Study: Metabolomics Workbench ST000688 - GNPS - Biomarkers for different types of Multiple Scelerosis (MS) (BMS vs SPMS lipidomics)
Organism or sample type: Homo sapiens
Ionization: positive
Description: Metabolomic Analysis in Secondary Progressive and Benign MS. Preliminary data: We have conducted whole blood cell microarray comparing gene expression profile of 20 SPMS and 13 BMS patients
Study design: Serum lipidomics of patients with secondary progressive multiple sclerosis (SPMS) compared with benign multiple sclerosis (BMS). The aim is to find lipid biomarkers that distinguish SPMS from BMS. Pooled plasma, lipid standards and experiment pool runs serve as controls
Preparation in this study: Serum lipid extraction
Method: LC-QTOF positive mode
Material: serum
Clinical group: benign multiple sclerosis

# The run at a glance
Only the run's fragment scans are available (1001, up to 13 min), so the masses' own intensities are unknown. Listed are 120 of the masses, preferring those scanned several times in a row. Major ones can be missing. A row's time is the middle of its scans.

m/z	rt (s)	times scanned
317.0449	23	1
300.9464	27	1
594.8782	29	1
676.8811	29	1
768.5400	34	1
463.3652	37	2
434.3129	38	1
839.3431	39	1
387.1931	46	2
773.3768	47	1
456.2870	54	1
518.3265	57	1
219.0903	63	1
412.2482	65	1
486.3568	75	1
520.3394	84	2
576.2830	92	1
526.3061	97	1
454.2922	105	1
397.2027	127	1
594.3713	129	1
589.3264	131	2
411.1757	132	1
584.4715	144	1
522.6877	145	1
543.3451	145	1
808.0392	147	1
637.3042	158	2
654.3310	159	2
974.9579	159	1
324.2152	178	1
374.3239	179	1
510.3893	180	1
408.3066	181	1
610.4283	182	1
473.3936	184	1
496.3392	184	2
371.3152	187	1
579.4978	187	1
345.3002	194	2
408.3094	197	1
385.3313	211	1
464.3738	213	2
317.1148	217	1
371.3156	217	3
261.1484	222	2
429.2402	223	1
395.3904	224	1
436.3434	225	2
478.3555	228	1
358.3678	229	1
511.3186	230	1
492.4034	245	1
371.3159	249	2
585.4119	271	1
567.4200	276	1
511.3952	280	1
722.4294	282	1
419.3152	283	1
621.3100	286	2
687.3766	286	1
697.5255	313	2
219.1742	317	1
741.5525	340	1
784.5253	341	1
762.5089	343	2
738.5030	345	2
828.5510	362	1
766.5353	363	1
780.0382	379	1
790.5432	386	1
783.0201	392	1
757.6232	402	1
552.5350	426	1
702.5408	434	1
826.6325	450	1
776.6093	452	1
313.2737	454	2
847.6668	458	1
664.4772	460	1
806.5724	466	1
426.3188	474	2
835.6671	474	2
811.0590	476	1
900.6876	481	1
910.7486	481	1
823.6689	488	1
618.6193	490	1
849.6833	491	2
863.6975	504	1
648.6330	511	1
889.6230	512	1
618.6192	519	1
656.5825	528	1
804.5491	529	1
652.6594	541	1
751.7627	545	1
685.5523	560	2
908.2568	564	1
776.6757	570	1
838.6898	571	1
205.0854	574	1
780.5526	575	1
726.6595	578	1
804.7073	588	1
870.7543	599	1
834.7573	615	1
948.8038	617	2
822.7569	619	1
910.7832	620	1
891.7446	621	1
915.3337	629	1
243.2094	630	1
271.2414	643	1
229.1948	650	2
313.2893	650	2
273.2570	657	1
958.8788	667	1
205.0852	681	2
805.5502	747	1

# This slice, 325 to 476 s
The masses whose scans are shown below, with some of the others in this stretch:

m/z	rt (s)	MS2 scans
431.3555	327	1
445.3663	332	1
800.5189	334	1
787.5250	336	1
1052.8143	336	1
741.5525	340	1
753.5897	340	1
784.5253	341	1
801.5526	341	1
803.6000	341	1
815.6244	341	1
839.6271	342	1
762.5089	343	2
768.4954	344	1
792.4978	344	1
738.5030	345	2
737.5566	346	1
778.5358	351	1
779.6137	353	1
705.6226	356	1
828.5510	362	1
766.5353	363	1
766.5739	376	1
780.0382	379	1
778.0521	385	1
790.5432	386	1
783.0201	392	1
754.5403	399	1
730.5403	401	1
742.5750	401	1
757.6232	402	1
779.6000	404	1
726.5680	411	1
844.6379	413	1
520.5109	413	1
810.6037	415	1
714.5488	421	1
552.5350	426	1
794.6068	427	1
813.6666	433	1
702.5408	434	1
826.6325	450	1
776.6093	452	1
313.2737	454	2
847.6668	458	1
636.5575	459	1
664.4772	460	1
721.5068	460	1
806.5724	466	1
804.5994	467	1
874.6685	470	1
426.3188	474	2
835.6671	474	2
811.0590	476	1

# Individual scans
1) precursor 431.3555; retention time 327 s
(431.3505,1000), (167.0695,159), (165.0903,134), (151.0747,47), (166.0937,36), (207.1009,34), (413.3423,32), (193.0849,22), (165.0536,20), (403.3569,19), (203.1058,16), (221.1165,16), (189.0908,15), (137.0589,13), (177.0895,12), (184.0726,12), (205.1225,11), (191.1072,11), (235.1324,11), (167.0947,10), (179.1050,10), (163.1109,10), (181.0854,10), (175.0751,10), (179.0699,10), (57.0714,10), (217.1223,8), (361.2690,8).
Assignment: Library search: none. Candidate ion formulas, none certain: C28H47O3+, score 0.63; C25H51O3S+, score 0.37. Assuming C28H47O3+: assigned ions: 413.3423 C28H45O2+, 403.3569 C27H47O2+, 235.1324 C14H19O3+, 221.1165 C13H17O3+, 217.1223 C14H17O2+, 207.1009 C12H15O3+, 205.1225 C13H17O2+, 203.1058 C13H15O2+, 193.0849 C11H13O3+, 191.1072 C12H15O2+, 189.0908 C12H13O2+, 181.0854 C10H13O3+, 179.1050 C11H15O2+, 179.0699 C10H11O3+, 177.0895 C11H13O2+, 175.0751 C11H11O2+, 167.0695 C9H11O3+, 165.0903 C10H13O2+, 165.0536 C9H9O3+, 163.1109 C11H15O+, 151.0747 C9H11O2+, 137.0589 C8H9O2+. Neutral losses: H2O to 413.3423, CO to 403.3569.

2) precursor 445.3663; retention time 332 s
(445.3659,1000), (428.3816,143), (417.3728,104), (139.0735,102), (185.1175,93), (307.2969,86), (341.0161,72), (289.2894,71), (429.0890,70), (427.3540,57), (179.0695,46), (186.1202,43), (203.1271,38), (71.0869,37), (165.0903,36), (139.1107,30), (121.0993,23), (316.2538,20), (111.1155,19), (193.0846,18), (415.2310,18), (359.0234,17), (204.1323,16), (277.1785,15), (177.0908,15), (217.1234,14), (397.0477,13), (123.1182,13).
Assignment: Tentative composition C29H49O3+. A better scan would help confirm this. Confidence 0.82.
Peaks:
  445.3659 precursor
  427.3540 C29H47O2+ loss of H2O
  417.3728 C28H49O2+ loss of CO
  307.2969 C21H39O+
  289.2894 C21H37+
  277.1785 C17H25O3+
  217.1234 C14H17O2+
  193.0846 C11H13O3+
  185.1175 C10H17O3+
  179.0695 C10H11O3+
  177.0908 C11H13O2+
  165.0903 C10H13O2+
  139.1107 C9H15O+
  139.0735 C8H11O2+
  111.1155 C8H15+

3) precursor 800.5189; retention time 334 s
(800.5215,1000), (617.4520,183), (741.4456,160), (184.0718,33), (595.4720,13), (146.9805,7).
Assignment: Tentatively the lipid PC 36:6 (C44H76NO8P, [M+Na]+). Confidence 0.60.
Peaks:
  800.5215 precursor
  741.4456 C41H67NaO8P+ loss of C3H9N
  146.9805 C2H5NaO4P+

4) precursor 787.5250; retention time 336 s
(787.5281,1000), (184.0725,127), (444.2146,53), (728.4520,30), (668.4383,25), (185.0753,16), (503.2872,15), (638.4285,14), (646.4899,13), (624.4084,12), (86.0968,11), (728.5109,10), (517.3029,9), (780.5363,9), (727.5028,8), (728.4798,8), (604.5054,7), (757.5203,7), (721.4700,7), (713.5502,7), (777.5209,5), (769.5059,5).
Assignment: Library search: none. No formula scored well. Neutral losses: C3H9N to 728.4520. By mass alone: 86.0968 C5H12N+.

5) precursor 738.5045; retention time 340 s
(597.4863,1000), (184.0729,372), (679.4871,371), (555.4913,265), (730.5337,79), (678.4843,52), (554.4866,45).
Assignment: Tentative composition C41H73NO8P+. Confidence 0.57.
Peaks:
  678.4843 C39H69NO6P+ loss of C2H4O2
  597.4863 C39H65O4+
  184.0729 C5H15NO4P+

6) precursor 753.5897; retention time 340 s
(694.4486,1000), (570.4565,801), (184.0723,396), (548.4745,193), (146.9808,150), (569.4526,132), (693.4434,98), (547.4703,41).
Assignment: Tentative composition C43H82N2O6P+.

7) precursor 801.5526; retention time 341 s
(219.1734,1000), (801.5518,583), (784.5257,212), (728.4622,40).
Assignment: [M+NH4]+ of C48H69N3O6; best candidate, uncertain: Irganox 3114, CC(C)(C)c1cc(Cn2c(=O)n(Cc3cc(C(C)(C)C)c(O)c(C(C)(C)C)c3)c(=O)n(Cc3cc(C(C)(C)C)c(O)c(C(C)(C)C)c3)c2=O)cc(C(C)(C)C)c1O. Confidence 0.65.
Structure candidates for C48H69N3O6 [M+NH4]+, most likely first:
  Irganox 3114, CC(C)(C)c1cc(Cn2c(=O)n(Cc3cc(C(C)(C)C)c(O)c(C(C)(C)C)c3)c(=O)n(Cc3cc(C(C)(C)C)c(O)c(C(C)(C)C)c3)c2=O)cc(C(C)(C)C)c1O (65%)
  other (35%)
Peaks:
  801.5518 precursor
  784.5257 C48H70N3O6+ loss of NH3
  728.4622 C44H62N3O6+ loss of C4H11N
  219.1734 C15H23O+

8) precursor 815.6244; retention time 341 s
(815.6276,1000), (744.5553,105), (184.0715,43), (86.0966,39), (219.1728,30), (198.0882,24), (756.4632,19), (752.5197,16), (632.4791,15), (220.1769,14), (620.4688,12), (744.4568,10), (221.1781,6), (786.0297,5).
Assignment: C45H88N2O8P+; most likely C45H84NO8P as [M+NH4]+. No structure assigned. Confidence 0.71.
Peaks:
  815.6276 precursor
  744.5553 C41H79NO8P+ loss of C4H9N
  219.1728 C15H23O+
  198.0882 C6H17NO4P+
  184.0715 C5H15NO4P+
  86.0966 C5H12N+

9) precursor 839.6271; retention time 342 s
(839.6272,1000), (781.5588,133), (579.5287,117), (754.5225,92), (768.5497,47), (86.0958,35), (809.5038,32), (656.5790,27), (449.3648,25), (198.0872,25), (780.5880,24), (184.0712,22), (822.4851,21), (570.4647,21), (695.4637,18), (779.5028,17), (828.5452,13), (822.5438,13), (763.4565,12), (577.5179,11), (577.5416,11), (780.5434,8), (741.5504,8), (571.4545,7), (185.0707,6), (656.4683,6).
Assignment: Tentative composition C47H88N2O8P+.
Peaks:
  839.6272 precursor
  780.5880 C45H83NO7P+ loss of C2H5NO
  768.5497 C43H79NO8P+ loss of C4H9N
  695.4637 C39H68O8P+
  656.4683 C36H67NO7P+
  570.4647 C33H65NO4P+
  198.0872 C6H17NO4P+
  184.0712 C5H15NO4P+
  86.0958 C5H12N+

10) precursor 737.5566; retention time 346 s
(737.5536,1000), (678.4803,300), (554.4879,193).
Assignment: C40H79N2NaO6P+; most likely C40H79N2O6P as [M+Na]+. No structure assigned. Confidence 0.96.
Peaks:
  737.5536 precursor
  678.4803 C37H70NNaO6P+ loss of C3H9N

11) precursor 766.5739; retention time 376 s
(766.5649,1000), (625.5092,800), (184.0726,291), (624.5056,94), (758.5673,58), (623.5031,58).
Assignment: Tentative composition C44H81NO7P+. Confidence 0.82. Class: Glycerophospholipids.
Peaks:
  766.5649 precursor
  624.5056 C37H71NO4P+
  184.0726 C5H15NO4P+

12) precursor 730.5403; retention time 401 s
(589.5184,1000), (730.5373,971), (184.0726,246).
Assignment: Tentative composition C40H77NO8P+. Confidence 0.87. Class: Glycerophospholipids.
Peaks:
  730.5373 precursor
  589.5184 C38H69O4+
  184.0726 C5H15NO4P+

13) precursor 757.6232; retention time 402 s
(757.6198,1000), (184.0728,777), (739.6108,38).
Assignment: Level 3: SM 38:2;O2 | C43H85N2O6P | [M+H]+.
Peaks:
  757.6198 precursor
  739.6108 C43H84N2O5P+ loss of H2O
  184.0728 C5H15NO4P+

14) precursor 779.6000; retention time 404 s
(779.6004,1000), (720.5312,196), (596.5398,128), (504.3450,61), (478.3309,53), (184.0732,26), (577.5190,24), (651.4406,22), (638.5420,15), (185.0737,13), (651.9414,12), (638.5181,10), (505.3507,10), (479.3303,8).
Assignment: Comes out with scan 13, and together they fit one molecule, C43H85N2O6P, as [M+H]+ there and [M+Na]+ here. Tentatively the lipid SM 38:2;O2 (C43H85N2O6P, [M+Na]+). This ion alone may not settle the call. Confidence 0.70.
Peaks:
  779.6004 precursor
  720.5312 C40H76NNaO6P+ loss of C3H9N
  651.4406 C34H65N2NaO6P+
  478.3309 C24H49NO6P+

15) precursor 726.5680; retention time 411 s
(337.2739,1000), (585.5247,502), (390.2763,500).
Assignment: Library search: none. Candidate ion formulas, none certain: C45H76NO6+, score 0.28.

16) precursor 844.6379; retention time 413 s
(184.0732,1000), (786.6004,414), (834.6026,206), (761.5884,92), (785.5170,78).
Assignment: Tentative composition C47H91NO9P+. Confidence 0.65.
Peaks:
  786.6004 C44H85NO8P+ loss of C3H6O
  184.0732 C5H15NO4P+

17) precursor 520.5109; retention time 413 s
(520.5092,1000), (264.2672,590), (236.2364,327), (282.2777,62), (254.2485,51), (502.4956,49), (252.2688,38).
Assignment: Fragments are those of a ceramide. Mass fits Cer 34:1;O2, C34H67NO3, as [M+H-H2O]+.
Peaks:
  520.5092 precursor
  502.4956 C34H64NO+ loss of H2O
  282.2777 C18H36NO+
  264.2672 C18H34N+
  254.2485 C16H32NO+
  252.2688 C17H34N+
  236.2364 C16H30N+

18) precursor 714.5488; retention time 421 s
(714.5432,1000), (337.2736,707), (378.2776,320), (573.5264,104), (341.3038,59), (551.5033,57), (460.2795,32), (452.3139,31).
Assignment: C40H77NO7P+; most likely C40H76NO7P as [M+H]+. No structure assigned. A better scan would help confirm this. Confidence 0.71.
Peaks:
  714.5432 precursor
  573.5264 C38H69O3+
  551.5033 C35H67O4+
  460.2795 C23H43NO6P+
  452.3139 C22H47NO6P+
  341.3038 C21H41O3+
  337.2736 C21H37O3+

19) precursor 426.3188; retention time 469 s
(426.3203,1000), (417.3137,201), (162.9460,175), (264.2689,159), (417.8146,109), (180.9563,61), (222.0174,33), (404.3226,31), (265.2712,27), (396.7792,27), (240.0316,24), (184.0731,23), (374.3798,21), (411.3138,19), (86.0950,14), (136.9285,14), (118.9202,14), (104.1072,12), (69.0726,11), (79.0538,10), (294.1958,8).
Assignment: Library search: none. No formula scored well. By mass alone: 104.1072 C5H14NO+, 86.0950 C5H12N+.

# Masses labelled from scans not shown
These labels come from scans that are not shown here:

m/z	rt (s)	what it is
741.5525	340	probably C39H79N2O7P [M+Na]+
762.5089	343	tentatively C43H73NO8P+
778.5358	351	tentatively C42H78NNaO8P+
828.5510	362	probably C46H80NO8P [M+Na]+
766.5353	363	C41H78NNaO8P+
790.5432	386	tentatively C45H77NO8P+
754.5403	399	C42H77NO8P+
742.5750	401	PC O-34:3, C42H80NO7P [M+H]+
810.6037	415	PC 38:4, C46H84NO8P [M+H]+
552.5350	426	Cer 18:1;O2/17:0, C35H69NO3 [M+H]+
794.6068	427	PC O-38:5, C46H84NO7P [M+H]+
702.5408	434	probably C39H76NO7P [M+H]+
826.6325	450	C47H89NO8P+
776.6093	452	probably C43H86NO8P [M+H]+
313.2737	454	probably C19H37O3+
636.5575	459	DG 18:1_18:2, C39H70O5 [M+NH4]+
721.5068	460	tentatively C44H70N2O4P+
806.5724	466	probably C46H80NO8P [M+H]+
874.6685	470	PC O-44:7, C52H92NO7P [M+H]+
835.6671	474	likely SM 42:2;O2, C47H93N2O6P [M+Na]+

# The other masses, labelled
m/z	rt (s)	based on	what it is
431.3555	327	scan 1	unassigned
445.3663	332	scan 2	tentatively C29H49O3+
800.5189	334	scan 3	tentatively PC 36:6, C44H76NO8P [M+Na]+
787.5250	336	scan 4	unassigned
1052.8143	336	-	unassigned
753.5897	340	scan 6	tentatively C43H82N2O6P+
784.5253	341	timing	probably [M+H]+ of the molecule that gives 801.5526 (tentatively Irganox 3114), usually a lab contaminant
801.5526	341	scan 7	tentatively Irganox 3114, C48H69N3O6 [M+NH4]+, usually a lab contaminant
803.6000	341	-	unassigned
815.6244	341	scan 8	probably C45H84NO8P [M+NH4]+
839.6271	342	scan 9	tentatively C47H88N2O8P+
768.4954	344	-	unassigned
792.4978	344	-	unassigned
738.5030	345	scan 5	tentatively C41H73NO8P+
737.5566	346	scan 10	probably C40H79N2O6P [M+Na]+
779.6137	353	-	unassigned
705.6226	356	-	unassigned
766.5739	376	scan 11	tentatively C44H81NO7P+
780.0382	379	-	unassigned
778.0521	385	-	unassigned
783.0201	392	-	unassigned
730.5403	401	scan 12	tentatively C40H77NO8P+
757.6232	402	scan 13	SM 38:2;O2, C43H85N2O6P [M+H]+
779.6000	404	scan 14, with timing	probably [M+Na]+ of the molecule that gives 757.6232 (SM 38:2;O2)
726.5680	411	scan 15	unassigned
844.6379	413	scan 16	tentatively C47H91NO9P+
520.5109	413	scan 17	Cer 34:1;O2, C34H67NO3 [M+H-H2O]+
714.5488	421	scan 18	probably C40H76NO7P [M+H]+
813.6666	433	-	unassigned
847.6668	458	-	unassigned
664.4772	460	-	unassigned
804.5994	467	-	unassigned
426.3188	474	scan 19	unassigned
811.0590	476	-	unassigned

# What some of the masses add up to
- At 341 s, 2 masses probably come from one molecule, tentatively Irganox 3114 (C48H69N3O6), usually a lab contaminant: 801.5526 [M+NH4]+ and 784.5253 [M+H]+.
- At 402 s, 2 masses probably come from one molecule, SM 38:2;O2 (C43H85N2O6P): 757.6232 [M+H]+ and 779.6000 [M+Na]+.